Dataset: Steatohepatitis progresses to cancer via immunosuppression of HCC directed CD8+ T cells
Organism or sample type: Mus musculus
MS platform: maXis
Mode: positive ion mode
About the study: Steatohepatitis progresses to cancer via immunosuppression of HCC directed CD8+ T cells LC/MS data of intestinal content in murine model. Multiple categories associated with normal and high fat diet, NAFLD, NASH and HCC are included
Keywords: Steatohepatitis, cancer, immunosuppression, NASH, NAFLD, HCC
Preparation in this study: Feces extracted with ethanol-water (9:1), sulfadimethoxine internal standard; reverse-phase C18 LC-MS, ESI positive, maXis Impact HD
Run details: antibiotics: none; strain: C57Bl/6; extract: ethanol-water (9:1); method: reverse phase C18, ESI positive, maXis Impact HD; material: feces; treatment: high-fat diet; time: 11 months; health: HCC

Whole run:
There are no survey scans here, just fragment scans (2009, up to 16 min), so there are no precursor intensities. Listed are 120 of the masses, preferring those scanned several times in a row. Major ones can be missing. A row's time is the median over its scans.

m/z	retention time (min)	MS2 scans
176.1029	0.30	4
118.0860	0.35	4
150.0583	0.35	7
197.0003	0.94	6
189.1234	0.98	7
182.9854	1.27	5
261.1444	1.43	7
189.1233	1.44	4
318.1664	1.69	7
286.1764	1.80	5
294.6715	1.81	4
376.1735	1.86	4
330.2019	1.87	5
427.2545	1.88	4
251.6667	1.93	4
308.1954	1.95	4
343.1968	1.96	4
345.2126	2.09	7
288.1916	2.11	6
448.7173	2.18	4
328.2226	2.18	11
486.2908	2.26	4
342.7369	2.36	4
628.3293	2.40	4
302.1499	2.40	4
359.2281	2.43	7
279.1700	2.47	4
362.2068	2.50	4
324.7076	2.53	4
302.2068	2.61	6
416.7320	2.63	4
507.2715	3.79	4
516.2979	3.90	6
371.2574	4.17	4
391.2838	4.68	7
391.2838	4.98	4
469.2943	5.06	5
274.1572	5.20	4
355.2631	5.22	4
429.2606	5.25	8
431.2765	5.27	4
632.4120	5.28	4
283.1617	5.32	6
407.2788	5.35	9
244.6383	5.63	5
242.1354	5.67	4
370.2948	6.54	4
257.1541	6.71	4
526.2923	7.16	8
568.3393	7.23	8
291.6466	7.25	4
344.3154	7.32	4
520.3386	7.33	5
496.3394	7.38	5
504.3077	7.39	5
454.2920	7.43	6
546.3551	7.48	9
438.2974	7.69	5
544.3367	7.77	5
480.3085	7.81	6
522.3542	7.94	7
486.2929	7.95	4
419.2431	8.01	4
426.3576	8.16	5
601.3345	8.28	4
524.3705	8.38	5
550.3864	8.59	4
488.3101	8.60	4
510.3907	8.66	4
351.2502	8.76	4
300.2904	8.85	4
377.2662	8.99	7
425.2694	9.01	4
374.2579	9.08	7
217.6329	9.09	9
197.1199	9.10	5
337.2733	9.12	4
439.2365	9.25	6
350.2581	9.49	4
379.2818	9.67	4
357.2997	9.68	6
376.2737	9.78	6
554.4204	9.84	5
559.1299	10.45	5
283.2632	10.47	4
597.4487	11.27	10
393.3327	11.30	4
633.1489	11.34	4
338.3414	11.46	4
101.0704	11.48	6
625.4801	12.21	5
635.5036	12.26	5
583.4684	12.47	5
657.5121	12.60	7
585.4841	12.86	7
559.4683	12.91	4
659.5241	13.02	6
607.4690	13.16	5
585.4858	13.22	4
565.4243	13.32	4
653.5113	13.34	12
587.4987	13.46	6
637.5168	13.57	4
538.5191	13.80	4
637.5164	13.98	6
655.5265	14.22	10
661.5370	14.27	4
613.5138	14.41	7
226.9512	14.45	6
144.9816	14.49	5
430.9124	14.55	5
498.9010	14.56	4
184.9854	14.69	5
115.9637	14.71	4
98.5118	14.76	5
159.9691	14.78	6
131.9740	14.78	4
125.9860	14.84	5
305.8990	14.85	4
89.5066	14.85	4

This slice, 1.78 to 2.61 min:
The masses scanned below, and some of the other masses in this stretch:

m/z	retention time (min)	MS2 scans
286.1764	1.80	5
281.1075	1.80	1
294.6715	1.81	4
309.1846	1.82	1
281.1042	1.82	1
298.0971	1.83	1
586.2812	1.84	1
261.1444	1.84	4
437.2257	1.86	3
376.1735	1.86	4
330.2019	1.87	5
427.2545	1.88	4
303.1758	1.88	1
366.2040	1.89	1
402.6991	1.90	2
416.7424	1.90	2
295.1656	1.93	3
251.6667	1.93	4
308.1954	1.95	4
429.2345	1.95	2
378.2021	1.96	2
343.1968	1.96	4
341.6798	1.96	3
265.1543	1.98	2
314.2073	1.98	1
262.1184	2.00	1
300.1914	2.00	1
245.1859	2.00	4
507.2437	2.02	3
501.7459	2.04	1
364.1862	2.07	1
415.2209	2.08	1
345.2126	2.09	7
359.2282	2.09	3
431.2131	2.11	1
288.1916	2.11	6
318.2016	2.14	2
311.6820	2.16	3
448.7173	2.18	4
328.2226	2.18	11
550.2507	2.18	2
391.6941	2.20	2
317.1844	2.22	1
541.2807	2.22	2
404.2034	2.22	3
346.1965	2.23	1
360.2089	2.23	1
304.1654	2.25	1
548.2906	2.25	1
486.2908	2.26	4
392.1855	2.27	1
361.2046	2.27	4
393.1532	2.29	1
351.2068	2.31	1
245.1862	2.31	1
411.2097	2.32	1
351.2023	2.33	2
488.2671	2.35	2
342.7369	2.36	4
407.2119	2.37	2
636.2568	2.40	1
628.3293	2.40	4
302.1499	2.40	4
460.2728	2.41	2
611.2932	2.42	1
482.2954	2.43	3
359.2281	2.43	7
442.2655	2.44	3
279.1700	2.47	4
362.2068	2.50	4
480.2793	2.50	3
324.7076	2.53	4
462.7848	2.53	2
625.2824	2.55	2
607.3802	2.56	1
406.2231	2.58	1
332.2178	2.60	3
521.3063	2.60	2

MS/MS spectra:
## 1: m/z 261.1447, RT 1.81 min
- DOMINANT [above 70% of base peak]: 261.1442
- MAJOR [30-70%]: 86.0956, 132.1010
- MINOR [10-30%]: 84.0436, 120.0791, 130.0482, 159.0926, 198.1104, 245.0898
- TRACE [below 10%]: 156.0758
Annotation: [M+H]+ of C11H20N2O5; a weak lead is gamma-Glutamylleucine, CC(C)CC(NC(=O)CCC(N)C(=O)O)C(=O)O or something close to it.

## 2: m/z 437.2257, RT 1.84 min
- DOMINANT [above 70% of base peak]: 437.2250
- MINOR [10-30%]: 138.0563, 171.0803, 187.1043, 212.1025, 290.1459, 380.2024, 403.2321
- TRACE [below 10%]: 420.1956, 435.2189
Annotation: No annotation.

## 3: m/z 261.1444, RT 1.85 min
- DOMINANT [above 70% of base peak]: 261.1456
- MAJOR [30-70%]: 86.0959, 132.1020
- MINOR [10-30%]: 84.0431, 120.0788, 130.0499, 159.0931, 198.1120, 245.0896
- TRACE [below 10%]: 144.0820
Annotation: Mass differences fit C5H7NO3 to 132.1020. Small ions: 132.1020 C6H14NO2+, 130.0499 C5H8NO3+, 86.0959 C5H12N+. Ranked ion formulas (unconfirmed): C11H21N2O5+, score 0.32. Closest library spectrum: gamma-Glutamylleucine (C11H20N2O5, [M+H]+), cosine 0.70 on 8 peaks; too weak to name it.

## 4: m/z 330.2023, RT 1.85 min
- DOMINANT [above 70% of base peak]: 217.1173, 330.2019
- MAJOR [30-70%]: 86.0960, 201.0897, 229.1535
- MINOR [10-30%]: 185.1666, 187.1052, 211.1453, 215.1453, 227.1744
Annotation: Ion formula probably C15H28N3O5+.
Chance of each structure for C15H27N3O5 [M+H]+:
Leu-Pro-Thr, CC(C)CC(N)C(=O)N1CCCC1C(=O)NC(C(=O)O)C(C)O, p=22%
Ile-Pro-Thr, CCC(C)C(N)C(=O)N1CCCC1C(=O)NC(C(=O)O)C(C)O, p=11%
other, p=67%
Peaks:
86.0960: C5H12N+
201.0897: C13H13O2+
217.1173: C9H17N2O4+
227.1744: C12H23N2O2+
229.1535: C11H21N2O3+
330.2019: C15H28N3O5+ precursor

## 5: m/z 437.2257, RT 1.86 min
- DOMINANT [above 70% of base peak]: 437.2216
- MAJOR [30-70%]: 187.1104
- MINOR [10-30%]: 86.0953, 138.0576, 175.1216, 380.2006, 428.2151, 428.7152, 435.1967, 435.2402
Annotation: No confident match or formula.

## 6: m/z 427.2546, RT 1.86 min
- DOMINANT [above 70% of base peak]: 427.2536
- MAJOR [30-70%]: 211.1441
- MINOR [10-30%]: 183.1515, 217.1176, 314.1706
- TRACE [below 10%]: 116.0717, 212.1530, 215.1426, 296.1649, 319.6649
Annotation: Likely formula C20H34N4O6 ([M+H]+, ion C20H35N4O6+).
Chance of each structure for C20H34N4O6 [M+H]+:
CCC(C)C(N)C(=O)N1CCCC1C(=O)NC(C(=O)N1CCCC1C(=O)O)C(C)O (in silico), p=6%
CCC(C)C(N)C(=O)N1CCCC1C(=O)N1CCCC1C(=O)NC(C(=O)O)C(C)O (in silico), p=4%
CC(C)CC(N)C(=O)N1CCCC1C(=O)N1CCCC1C(=O)NC(C(=O)O)C(C)O (in silico), p=3%
other, p=87%
Peaks:
211.1441: C11H19N2O2+
215.1426: C15H19O+
217.1176: C9H17N2O4+
296.1649: C19H22NO2+
314.1706: C14H24N3O5+
427.2536: C20H35N4O6+ precursor

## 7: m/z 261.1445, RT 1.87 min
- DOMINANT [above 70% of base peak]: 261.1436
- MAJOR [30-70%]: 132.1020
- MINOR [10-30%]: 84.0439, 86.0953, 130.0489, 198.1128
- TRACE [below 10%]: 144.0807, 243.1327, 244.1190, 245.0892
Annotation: [M+H]+ of C11H20N2O5; a weak lead is gamma-Glutamylleucine, CC(C)CC(NC(=O)CCC(N)C(=O)O)C(=O)O or something close to it. Class: Carboxylic acids and derivatives. A better scan would help confirm this.
Chance of each structure for C11H20N2O5 [M+H]+:
gamma-Glutamylleucine, CC(C)CC(NC(=O)CCC(N)C(=O)O)C(=O)O, p=37%
gamma-Glu-Ile, CCC(C)C(NC(=O)CCC(N)C(=O)O)C(=O)O, p=17%
2-[[(4S)-4-amino-4-carboxybutanoyl]amino]hexanoic acid, CCCCC(NC(=O)CCC(N)C(=O)O)C(=O)O, p=5%
Glu-Leu, CC(C)CC(NC(=O)C(N)CCC(=O)O)C(=O)O, p=3%
other, p=38%
Peaks:
84.0439: C4H6NO+
86.0953: C5H12N+
130.0489: C5H8NO3+
132.1020: C6H14NO2+
144.0807: C10H10N+
198.1128: C10H16NO3+
243.1327: C11H19N2O4+
261.1436: C11H21N2O5+ precursor

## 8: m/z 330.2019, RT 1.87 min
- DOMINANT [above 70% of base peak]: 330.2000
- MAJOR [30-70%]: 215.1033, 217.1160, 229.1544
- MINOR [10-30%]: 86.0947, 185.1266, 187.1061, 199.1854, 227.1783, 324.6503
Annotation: Ion formula probably C15H28N3O5+. A better scan would help confirm this.

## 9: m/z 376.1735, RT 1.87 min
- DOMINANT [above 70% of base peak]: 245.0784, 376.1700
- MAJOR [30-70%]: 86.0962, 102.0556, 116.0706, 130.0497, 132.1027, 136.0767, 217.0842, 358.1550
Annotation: Small ions: 130.0497 C5H8NO3+, 116.0706 C5H10NO2+, 86.0962 C5H12N+.

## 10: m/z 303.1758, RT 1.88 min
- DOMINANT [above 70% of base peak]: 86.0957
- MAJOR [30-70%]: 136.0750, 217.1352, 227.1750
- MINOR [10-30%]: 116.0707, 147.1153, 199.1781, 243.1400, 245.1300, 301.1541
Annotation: Small ions: 86.0957 C5H12N+.

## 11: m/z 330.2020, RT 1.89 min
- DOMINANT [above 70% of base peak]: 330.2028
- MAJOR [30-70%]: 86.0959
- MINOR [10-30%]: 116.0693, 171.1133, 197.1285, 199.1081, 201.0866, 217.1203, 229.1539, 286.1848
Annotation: Ion formula probably C15H28N3O5+.
Chance of each structure for C15H27N3O5 [M+H]+:
Leu-Pro-Thr, CC(C)CC(N)C(=O)N1CCCC1C(=O)NC(C(=O)O)C(C)O, p=4%
Ile-Thr-Pro, CCC(C)C(N)C(=O)NC(C(=O)N1CCCC1C(=O)O)C(C)O, p=4%
Ile-Pro-Thr, CCC(C)C(N)C(=O)N1CCCC1C(=O)NC(C(=O)O)C(C)O, p=3%
other, p=89%
Peaks:
86.0959: C5H12N+
116.0693: C5H10NO2+
171.1133: C8H15N2O2+
197.1285: C10H17N2O2+
199.1081: C9H15N2O3+
201.0866: C8H13N2O4+
217.1203: C12H15N3O+•
229.1539: C11H21N2O3+
330.2028: C15H28N3O5+ precursor

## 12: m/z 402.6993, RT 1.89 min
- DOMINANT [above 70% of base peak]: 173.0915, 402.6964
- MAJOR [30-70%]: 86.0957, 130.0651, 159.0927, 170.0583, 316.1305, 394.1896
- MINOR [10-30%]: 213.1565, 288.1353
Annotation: Small ions: 173.0915 C7H13N2O3+, 130.0651 C9H8N+, 86.0957 C5H12N+.

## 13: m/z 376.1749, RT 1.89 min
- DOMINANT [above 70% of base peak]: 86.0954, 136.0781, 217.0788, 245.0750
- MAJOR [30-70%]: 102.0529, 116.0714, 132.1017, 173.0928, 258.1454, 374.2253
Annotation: Ion formula probably C20H26NO6+. Much of the strong signal is not assigned to this ion.

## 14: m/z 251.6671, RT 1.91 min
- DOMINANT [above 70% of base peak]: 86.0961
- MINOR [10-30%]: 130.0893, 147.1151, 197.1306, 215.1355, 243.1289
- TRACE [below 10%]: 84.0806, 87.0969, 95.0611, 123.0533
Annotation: No confident match or formula.

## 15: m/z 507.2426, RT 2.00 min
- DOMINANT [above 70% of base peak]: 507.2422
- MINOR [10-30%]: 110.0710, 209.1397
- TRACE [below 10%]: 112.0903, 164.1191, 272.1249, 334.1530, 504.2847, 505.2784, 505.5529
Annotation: Ion formula probably C22H36N4NaO8+. This ion alone may not settle the call.
Peaks:
110.0710: C5H8N3+
164.1191: C11H16O+•
209.1397: C10H17N4O+
272.1249: C14H19NNaO3+
507.2422: C22H36N4NaO8+ precursor

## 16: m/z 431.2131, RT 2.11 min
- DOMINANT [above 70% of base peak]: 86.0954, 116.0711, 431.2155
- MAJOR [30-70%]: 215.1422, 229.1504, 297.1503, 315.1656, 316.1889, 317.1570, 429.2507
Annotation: No confident match or formula.

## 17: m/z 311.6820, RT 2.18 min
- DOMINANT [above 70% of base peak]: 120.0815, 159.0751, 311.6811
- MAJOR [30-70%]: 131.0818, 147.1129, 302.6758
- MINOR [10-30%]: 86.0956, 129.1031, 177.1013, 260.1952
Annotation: Small ions: 86.0956 C5H12N+.

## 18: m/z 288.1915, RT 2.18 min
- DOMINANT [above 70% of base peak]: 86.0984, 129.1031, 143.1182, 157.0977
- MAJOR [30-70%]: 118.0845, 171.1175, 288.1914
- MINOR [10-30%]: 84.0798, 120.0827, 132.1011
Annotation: Ion formula C13H26N3O4+; adduct and structure open. A better scan would help confirm this.

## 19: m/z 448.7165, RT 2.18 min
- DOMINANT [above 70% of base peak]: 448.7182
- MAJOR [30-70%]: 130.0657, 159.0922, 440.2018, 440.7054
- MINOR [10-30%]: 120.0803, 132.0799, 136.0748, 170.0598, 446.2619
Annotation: Small ions: 132.0799 C9H10N+, 120.0803 C8H10N+.

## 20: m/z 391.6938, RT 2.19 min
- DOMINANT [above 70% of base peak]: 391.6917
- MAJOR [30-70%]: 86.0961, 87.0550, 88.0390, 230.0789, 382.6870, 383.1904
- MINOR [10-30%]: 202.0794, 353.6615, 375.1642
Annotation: Small ions: 88.0390 C3H6NO2+, 87.0550 C3H7N2O+, 86.0961 C5H12N+.

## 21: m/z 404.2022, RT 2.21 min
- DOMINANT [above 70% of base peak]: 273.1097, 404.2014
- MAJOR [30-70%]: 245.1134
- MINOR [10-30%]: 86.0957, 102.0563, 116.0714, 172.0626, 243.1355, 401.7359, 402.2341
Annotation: Small ions: 86.0957 C5H12N+. Ranked ion formulas (unconfirmed): C17H30N3O8+, score 0.35.

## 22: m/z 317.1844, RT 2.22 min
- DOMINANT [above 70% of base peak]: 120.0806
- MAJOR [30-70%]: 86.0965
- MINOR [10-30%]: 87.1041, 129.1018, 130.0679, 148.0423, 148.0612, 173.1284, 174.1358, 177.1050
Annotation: Small ions: 148.0612 C6H6N5+, 129.1018 C6H13N2O+, 120.0806 C8H10N+, 86.0965 C5H12N+.

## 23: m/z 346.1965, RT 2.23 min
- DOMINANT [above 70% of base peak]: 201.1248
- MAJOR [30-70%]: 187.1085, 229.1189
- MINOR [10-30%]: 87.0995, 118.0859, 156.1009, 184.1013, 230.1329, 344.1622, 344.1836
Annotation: Ion formula probably C15H28N3O6+. A better scan would help confirm this.

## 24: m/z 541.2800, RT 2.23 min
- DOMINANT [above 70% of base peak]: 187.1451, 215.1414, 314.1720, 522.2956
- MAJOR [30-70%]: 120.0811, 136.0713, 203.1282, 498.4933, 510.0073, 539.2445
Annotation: Small ions: 120.0811 C8H10N+.

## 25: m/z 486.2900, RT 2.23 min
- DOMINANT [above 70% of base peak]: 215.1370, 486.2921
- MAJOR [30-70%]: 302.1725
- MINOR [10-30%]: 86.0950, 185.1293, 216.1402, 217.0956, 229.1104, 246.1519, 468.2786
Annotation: Likely formula C22H39N5O7 ([M+H]+, ion C22H40N5O7+). Class: Polypeptides. A better scan would help confirm this.
Chance of each structure for C22H39N5O7 [M+H]+:
CC(C)CC(N)C(=O)NC(C)C(=O)NC(CO)C(=O)N1CCCC1C(=O)NC(C(=O)O)C(C)C (in silico), p=8%
CC(C)CC(NC(=O)C(C)N)C(=O)NC(CO)C(=O)N1CCCC1C(=O)NC(C(=O)O)C(C)C (in silico), p=3%
other, p=89%
Peaks:
468.2786: C22H38N5O6+
486.2921: C22H40N5O7+ precursor

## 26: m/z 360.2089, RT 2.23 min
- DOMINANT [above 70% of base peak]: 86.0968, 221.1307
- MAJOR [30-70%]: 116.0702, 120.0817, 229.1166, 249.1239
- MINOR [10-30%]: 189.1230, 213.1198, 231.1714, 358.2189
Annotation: Small ions: 116.0702 C5H10NO2+, 86.0968 C5H12N+.

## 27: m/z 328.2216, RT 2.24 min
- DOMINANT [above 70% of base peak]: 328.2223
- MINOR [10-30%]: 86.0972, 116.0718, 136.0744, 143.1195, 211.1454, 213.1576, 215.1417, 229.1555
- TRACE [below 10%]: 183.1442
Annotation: Ion formula C16H30N3O4+; adduct and structure open. A better scan would help confirm this.

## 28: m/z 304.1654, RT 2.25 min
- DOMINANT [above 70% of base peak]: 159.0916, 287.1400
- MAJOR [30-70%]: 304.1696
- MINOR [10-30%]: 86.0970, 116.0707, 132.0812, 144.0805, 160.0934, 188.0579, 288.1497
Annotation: Small ions: 159.0916 C10H11N2+, 144.0805 C10H10N+, 116.0707 C5H10NO2+.

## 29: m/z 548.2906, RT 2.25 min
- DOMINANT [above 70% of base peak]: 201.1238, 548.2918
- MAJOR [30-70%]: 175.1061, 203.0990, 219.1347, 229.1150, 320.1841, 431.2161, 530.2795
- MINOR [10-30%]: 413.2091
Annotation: Mass differences fit H2O to 530.2795.

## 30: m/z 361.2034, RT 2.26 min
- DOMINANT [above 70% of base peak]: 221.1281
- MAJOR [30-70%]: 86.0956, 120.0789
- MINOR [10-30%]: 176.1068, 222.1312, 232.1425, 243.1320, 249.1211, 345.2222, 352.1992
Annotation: Small ions: 86.0956 C5H12N+.

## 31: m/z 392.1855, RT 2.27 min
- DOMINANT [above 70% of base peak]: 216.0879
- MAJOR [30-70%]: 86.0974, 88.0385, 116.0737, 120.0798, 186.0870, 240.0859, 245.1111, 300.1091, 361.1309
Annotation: Small ions: 120.0798 C8H10N+, 88.0385 C3H6NO2+.

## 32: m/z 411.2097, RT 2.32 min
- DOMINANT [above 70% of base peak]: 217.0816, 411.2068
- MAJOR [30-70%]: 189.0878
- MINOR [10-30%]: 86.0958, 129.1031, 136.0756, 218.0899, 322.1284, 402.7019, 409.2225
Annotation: Small ions: 136.0756 C8H10NO+, 86.0958 C5H12N+.

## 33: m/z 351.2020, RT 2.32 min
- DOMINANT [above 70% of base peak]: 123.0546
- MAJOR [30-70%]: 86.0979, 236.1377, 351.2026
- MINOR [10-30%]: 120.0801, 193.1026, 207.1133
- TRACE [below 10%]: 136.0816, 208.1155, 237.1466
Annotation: Likely formula C17H26N4O4 ([M+H]+, ion C17H27N4O4+). A better scan would help confirm this.
Peaks:
120.0801: C8H10N+
123.0546: C6H7N2O+
236.1377: C12H18N3O2+
351.2026: C17H27N4O4+ precursor

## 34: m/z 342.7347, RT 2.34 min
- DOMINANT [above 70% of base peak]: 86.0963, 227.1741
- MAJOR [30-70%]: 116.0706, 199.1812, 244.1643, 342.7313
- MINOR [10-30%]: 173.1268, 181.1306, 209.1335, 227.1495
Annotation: Small ions: 116.0706 C5H10NO2+, 86.0963 C5H12N+.

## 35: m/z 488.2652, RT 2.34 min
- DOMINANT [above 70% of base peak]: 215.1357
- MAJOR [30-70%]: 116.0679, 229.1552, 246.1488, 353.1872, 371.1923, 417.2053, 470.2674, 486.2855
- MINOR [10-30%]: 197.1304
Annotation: Not annotated.

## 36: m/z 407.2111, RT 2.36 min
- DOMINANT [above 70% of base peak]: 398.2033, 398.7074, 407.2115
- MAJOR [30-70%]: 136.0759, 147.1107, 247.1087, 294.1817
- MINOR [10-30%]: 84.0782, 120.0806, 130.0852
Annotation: Small ions: 136.0759 C8H10NO+, 120.0806 C8H10N+.

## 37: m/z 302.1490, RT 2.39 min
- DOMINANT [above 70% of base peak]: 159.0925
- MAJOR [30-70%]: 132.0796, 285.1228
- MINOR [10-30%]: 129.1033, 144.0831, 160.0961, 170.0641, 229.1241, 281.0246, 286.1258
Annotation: Mass differences fit NH3 to 285.1228.

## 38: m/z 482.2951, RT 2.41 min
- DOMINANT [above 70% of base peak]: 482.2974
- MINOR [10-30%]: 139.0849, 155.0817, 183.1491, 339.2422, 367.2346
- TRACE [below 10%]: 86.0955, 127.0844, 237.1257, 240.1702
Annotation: Likely formula C23H39N5O6 ([M+H]+, ion C23H40N5O6+). A better scan would help confirm this.
Peaks:
86.0955: C5H12N+
139.0849: C5H9N5+•
155.0817: C7H11N2O2+
183.1491: C10H19N2O+
240.1702: C12H22N3O2+
339.2422: C22H31N2O+
482.2974: C23H40N5O6+ precursor

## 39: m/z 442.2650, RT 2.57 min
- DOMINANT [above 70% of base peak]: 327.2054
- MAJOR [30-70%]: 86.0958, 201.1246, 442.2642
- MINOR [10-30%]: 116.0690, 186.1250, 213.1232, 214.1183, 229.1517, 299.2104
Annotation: Ion formula probably C20H36N5O6+.
Peaks:
86.0958: C5H12N+
201.1246: C12H15N3+•
213.1232: C10H17N2O3+
214.1183: C9H16N3O3+
299.2104: C19H27N2O+
327.2054: C18H25N5O+•
442.2642: C20H36N5O6+ precursor

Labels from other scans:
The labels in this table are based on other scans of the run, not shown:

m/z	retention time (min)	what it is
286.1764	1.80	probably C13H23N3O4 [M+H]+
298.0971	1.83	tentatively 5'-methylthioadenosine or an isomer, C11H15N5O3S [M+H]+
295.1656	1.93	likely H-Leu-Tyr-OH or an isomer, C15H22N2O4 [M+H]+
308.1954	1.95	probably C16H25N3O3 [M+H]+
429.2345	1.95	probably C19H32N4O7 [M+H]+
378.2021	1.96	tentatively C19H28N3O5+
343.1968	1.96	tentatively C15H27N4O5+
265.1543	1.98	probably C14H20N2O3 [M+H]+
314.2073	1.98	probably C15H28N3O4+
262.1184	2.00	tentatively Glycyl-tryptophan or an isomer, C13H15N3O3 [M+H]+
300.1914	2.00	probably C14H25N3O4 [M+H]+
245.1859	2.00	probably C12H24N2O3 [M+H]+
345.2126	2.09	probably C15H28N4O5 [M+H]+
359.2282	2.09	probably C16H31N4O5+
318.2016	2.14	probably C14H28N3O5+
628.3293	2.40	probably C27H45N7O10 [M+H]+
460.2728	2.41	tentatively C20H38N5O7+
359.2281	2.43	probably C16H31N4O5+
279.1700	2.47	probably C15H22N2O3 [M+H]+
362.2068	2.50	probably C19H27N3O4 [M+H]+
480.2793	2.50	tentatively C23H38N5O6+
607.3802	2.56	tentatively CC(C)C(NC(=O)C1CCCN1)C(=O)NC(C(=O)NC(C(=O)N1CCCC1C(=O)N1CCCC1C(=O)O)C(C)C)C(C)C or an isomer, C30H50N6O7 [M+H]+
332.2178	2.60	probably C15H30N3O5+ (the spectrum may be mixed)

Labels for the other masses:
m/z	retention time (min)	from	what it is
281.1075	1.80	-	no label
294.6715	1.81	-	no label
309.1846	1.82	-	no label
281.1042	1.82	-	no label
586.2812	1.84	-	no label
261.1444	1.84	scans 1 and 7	tentatively gamma-Glutamylleucine or an isomer, C11H20N2O5 [M+H]+
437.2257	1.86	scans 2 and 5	no label
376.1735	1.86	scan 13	tentatively C20H26NO6+ (the spectrum may be mixed)
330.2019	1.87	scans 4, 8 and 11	tentatively C15H28N3O5+
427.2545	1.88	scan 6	probably C20H34N4O6 [M+H]+
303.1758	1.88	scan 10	no label
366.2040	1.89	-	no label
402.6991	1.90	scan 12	no label
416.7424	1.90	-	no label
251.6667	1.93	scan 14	no label
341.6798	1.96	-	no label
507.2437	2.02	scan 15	tentatively C22H36N4NaO8+
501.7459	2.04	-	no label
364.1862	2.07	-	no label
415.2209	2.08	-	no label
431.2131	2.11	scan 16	no label
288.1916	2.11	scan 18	probably C13H26N3O4+
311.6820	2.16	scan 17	no label
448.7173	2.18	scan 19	no label
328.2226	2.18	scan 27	probably C16H30N3O4+
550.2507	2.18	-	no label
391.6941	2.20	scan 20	no label
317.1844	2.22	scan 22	no label
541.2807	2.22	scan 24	no label
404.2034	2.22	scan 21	no label
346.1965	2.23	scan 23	tentatively C15H28N3O6+
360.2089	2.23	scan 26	no label
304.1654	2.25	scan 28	no label
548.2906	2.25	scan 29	no label
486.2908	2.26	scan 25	probably C22H39N5O7 [M+H]+
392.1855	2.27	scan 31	no label
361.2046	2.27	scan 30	no label
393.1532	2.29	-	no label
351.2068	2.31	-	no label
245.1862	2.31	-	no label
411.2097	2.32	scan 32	no label
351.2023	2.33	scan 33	probably C17H26N4O4 [M+H]+
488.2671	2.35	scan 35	no label
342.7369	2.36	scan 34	no label
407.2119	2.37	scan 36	no label
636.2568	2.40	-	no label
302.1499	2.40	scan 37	no label
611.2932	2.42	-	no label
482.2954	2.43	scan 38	probably C23H39N5O6 [M+H]+
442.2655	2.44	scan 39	tentatively C20H36N5O6+
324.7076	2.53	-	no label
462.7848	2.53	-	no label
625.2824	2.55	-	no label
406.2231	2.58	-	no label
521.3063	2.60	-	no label